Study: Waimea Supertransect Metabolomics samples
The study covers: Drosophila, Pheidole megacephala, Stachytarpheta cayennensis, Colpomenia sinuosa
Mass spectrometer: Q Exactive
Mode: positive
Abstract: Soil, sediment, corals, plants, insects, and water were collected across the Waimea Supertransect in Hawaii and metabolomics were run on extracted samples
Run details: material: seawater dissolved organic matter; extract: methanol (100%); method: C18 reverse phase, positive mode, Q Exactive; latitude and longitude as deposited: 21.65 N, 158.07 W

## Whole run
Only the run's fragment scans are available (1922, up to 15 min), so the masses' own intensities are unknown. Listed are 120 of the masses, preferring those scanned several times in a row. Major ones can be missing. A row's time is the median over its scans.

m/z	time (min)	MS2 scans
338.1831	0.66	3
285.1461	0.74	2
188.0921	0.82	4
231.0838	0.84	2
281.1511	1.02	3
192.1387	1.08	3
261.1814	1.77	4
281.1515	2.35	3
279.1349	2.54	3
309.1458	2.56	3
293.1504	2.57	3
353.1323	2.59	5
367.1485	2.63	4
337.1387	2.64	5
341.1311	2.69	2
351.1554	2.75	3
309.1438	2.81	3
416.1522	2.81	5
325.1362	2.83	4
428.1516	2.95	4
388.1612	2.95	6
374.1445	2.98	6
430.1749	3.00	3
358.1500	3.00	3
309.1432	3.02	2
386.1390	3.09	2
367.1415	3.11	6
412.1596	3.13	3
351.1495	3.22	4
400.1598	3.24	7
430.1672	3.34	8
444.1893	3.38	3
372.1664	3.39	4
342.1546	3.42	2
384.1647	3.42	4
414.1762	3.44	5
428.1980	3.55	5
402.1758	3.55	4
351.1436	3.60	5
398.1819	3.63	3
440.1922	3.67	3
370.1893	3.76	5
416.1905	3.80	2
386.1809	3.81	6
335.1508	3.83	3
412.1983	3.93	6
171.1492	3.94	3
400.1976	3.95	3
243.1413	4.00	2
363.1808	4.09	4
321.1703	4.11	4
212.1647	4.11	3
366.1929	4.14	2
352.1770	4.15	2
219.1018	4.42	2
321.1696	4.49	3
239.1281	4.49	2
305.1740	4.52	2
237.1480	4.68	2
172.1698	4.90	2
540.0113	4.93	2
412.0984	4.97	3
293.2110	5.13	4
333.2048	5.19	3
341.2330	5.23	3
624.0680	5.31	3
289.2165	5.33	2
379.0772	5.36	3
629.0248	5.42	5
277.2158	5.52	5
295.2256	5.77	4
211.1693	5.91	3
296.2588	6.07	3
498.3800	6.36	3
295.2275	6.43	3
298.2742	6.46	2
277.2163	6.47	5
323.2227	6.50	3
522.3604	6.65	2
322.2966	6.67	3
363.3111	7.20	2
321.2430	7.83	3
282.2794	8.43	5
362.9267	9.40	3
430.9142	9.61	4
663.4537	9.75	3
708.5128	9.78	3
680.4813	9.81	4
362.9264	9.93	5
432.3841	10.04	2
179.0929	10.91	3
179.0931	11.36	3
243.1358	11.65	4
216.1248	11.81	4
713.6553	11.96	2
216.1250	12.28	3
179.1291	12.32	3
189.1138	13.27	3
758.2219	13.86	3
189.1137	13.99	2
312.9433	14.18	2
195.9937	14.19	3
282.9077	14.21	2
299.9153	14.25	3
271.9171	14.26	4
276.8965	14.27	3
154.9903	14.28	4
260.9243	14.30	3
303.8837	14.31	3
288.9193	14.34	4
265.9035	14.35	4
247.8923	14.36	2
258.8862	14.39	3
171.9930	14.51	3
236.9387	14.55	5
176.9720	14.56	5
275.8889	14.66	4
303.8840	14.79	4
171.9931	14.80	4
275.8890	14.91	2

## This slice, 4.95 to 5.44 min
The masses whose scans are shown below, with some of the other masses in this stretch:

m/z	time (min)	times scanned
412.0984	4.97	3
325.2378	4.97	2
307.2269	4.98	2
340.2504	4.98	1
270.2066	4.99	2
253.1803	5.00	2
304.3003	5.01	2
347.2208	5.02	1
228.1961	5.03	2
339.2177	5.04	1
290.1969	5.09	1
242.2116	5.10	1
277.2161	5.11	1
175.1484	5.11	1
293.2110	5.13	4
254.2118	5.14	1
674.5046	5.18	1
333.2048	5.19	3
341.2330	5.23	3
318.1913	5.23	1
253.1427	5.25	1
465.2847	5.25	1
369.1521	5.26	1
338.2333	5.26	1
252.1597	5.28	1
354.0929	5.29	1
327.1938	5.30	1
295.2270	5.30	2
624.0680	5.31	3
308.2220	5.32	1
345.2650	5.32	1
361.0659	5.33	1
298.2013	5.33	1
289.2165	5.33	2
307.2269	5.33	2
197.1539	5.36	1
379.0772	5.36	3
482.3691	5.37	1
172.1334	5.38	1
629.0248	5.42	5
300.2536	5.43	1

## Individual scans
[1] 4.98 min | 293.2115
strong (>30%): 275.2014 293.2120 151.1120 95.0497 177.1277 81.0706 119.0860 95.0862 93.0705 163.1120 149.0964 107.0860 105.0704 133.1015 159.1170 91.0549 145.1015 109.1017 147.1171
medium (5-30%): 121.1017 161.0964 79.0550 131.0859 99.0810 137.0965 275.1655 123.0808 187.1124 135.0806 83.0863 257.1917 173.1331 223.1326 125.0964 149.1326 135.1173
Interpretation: Assigned ions: 275.2014 C18H27O2+, 177.1277 C12H17O+, 151.1120 C10H15O+, 95.0497 C6H7O+. Composition C18H29O3+; not identified further. Estimated probability 1.00.

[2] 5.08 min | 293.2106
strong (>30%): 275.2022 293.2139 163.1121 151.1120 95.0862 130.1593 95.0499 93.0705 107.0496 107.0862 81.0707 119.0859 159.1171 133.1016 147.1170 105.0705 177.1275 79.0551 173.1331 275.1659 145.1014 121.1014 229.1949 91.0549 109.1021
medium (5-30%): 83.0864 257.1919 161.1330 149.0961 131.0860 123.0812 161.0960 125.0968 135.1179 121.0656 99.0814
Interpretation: Assigned product ions: 275.2022 C18H27O2+, 163.1121 C11H15O+, 151.1120 C10H15O+. Composition C18H29O3+; not identified further. Estimated probability 1.00.

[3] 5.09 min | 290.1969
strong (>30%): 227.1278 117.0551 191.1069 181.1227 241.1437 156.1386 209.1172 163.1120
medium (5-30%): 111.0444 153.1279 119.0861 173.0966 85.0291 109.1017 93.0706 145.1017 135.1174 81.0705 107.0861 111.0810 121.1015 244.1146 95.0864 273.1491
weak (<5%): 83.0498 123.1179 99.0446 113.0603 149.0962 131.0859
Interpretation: Peaks explained: 227.1278 C12H19O4+, 191.1069 C12H15O2+, 181.1227 C11H17O2+, 117.0551 C5H9O3+. Composition C14H28NO5+; not identified further. Estimated probability 1.00.

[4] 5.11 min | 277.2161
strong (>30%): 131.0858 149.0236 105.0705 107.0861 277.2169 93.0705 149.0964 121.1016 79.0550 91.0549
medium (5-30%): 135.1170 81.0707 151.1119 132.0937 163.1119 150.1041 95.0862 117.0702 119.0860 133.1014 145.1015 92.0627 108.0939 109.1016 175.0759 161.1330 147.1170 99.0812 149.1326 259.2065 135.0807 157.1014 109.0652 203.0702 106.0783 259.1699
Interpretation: Peaks explained: 149.0964 C10H13O+, 131.0858 C10H11+, 121.1016 C9H13+, 107.0861 C8H11+, 105.0705 C8H9+, 93.0705 C7H9+. Composition C18H29O2+; not identified further. Estimated probability 1.00.

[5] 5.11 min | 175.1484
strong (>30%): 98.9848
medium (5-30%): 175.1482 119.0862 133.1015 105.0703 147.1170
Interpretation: Fragments: 133.1015 C10H13+, 119.0862 C9H11+, 105.0703 C8H9+. Composition C13H19+; not identified further. Possibly formed in the source. Some main peaks are unassigned, so the spectrum may be mixed.

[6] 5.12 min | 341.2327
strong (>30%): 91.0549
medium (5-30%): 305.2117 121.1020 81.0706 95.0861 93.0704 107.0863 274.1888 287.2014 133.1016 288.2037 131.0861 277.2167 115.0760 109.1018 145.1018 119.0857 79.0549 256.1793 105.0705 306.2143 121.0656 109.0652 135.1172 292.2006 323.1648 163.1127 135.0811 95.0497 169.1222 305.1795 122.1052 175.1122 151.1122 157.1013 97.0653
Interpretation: Peaks explained: 305.2117 C19H29O3+, 121.1020 C9H13+, 91.0549 C7H7+. Ion formula probably C19H33O5+. Estimated probability 0.82.

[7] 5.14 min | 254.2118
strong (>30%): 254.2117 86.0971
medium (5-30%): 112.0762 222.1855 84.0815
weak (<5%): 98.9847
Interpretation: Assigned ions: 222.1855 C14H24NO+, 112.0762 C6H10NO+, 86.0971 C5H12N+, 84.0815 C5H10N+. Composition C15H28NO2+; not identified further. Estimated probability 0.97.

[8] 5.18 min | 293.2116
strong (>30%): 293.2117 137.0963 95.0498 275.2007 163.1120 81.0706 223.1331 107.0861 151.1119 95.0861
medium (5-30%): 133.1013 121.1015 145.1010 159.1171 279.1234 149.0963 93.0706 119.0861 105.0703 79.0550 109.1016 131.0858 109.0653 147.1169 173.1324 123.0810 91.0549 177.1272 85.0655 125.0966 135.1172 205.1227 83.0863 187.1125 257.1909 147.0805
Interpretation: Fragment formulas: 275.2007 C18H27O2+, 137.0963 C9H13O+, 95.0498 C6H7O+. Composition C18H29O3+; not identified further. Estimated probability 1.00.

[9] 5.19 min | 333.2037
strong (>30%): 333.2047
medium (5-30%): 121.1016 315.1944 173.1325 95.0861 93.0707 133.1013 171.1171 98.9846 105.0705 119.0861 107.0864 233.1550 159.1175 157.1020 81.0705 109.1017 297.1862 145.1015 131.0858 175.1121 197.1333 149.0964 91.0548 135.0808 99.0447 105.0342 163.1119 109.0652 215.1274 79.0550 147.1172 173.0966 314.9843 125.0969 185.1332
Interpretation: Composition C18H30NaO4+; not identified further. This ion alone may not settle the call. Estimated probability 0.93.

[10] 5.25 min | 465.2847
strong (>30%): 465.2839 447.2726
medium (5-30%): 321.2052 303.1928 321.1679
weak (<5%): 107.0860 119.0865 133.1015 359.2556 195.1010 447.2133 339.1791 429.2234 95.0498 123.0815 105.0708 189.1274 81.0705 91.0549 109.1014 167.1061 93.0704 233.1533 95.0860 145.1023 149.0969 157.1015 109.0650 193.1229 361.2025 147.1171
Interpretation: Assigned product ions: 447.2726 C24H40NaO6+, 321.2052 C17H30NaO4+, 321.1679 C16H26NaO5+. C24H42NaO7+; most likely C24H42O7 as [M+Na]+. No structure assigned. Estimated probability 0.97.

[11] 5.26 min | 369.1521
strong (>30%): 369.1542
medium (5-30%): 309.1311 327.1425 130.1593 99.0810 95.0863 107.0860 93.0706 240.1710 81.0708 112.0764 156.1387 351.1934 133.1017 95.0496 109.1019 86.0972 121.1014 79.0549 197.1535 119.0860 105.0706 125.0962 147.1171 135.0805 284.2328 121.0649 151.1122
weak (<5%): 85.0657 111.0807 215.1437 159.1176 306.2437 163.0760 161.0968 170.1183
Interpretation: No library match. No formula scored well. Precursor loses C2H2O to 327.1425, C2H4O2 to 309.1311. Small ions: 130.1593 C8H20N+, 107.0860 C8H11+, 99.0810 C6H11O+, 95.0863 C7H11+, 93.0706 C7H9+.

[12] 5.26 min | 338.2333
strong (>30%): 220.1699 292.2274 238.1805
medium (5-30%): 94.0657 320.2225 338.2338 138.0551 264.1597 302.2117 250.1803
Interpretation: Assigned product ions: 292.2274 C18H30NO2+, 238.1805 C14H24NO2+, 220.1699 C14H22NO+. C19H32NO4+; most likely C19H31NO4 as [M+H]+. No structure assigned. Estimated probability 0.99.

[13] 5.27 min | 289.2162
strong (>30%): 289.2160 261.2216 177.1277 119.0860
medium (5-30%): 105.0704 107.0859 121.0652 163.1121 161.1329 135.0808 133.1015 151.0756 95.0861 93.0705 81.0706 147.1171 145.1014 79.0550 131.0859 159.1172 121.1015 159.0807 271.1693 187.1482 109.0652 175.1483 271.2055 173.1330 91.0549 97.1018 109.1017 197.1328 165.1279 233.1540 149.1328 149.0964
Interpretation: Composition C19H29O2+; not identified further. Estimated probability 1.00.

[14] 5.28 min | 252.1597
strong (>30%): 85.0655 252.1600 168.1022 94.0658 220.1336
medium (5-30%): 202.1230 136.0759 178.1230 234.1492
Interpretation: C14H22NO3+; most likely C14H21NO3 as [M+H]+. No structure assigned. Estimated probability 0.91.

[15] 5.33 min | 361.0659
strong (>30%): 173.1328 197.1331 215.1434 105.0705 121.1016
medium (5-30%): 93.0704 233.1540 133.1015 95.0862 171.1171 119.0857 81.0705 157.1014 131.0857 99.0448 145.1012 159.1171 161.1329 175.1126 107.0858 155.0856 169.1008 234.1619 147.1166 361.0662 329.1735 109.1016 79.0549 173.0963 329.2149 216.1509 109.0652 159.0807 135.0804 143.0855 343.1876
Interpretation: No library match. Tentative formulas, best first: C16H18BrN4O+ 0.38. Small ions: 133.1015 C10H13+, 121.1016 C9H13+, 105.0705 C8H9+, 95.0862 C7H11+, 93.0704 C7H9+.

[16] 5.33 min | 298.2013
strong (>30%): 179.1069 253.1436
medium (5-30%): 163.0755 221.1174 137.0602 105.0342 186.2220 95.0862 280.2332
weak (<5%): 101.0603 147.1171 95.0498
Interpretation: Peaks explained: 253.1436 C14H21O4+, 179.1069 C11H15O2+. Composition C16H28NO4+; not identified further. Estimated probability 1.00.

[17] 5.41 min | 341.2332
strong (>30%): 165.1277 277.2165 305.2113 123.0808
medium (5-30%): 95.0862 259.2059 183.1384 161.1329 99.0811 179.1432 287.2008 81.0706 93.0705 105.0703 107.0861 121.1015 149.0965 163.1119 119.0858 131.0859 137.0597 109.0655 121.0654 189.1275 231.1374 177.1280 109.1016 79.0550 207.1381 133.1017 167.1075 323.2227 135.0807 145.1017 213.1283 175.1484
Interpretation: Fragment formulas: 277.2165 C18H29O2+, 165.1277 C11H17O+. Composition C19H33O5+; not identified further. Estimated probability 0.99.

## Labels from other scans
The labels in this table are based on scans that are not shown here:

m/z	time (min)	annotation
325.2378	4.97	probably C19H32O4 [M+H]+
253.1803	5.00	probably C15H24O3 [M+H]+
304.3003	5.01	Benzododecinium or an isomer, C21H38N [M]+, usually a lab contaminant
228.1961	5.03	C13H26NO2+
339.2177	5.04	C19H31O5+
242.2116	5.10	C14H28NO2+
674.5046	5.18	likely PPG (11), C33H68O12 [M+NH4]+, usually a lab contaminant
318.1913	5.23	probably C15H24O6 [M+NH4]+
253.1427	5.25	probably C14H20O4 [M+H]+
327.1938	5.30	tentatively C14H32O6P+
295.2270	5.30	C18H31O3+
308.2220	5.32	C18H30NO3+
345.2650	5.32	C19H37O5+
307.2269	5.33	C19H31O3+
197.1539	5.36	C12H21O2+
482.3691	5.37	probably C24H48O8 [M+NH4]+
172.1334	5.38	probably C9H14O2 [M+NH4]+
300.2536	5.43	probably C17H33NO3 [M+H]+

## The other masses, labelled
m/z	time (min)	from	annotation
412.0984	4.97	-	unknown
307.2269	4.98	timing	probably [M+H-H2O]+ of the molecule that gives 325.2378 (C19H32O4)
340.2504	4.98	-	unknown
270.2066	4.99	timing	probably [M+NH4]+ of the molecule that gives 253.1803 (C15H24O3)
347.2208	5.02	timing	probably [M+Na]+ of the molecule that gives 325.2378 (C19H32O4)
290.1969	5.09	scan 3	C14H28NO5+
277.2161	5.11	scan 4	C18H29O2+
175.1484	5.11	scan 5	probably C13H19+ (the spectrum may be mixed)
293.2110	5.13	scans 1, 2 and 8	C18H29O3+
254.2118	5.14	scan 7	C15H28NO2+
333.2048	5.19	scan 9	probably C18H30NaO4+
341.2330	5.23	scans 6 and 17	tentatively C19H33O5+
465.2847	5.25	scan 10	probably C24H42O7 [M+Na]+
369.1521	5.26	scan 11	unknown
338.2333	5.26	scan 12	probably C19H31NO4 [M+H]+
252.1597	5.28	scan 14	probably C14H21NO3 [M+H]+
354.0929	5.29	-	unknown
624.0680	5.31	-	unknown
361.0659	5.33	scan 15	unknown
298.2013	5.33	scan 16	C16H28NO4+
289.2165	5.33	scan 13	C19H29O2+
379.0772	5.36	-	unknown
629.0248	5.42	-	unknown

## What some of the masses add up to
- At 4.97 min, 3 masses probably come from one molecule, C19H32O4: 325.2378 [M+H]+, 347.2208 [M+Na]+ and 307.2269 [M+H-H2O]+.
- At 5.00 min, 2 masses probably come from one molecule, C15H24O3: 253.1803 [M+H]+ and 270.2066 [M+NH4]+.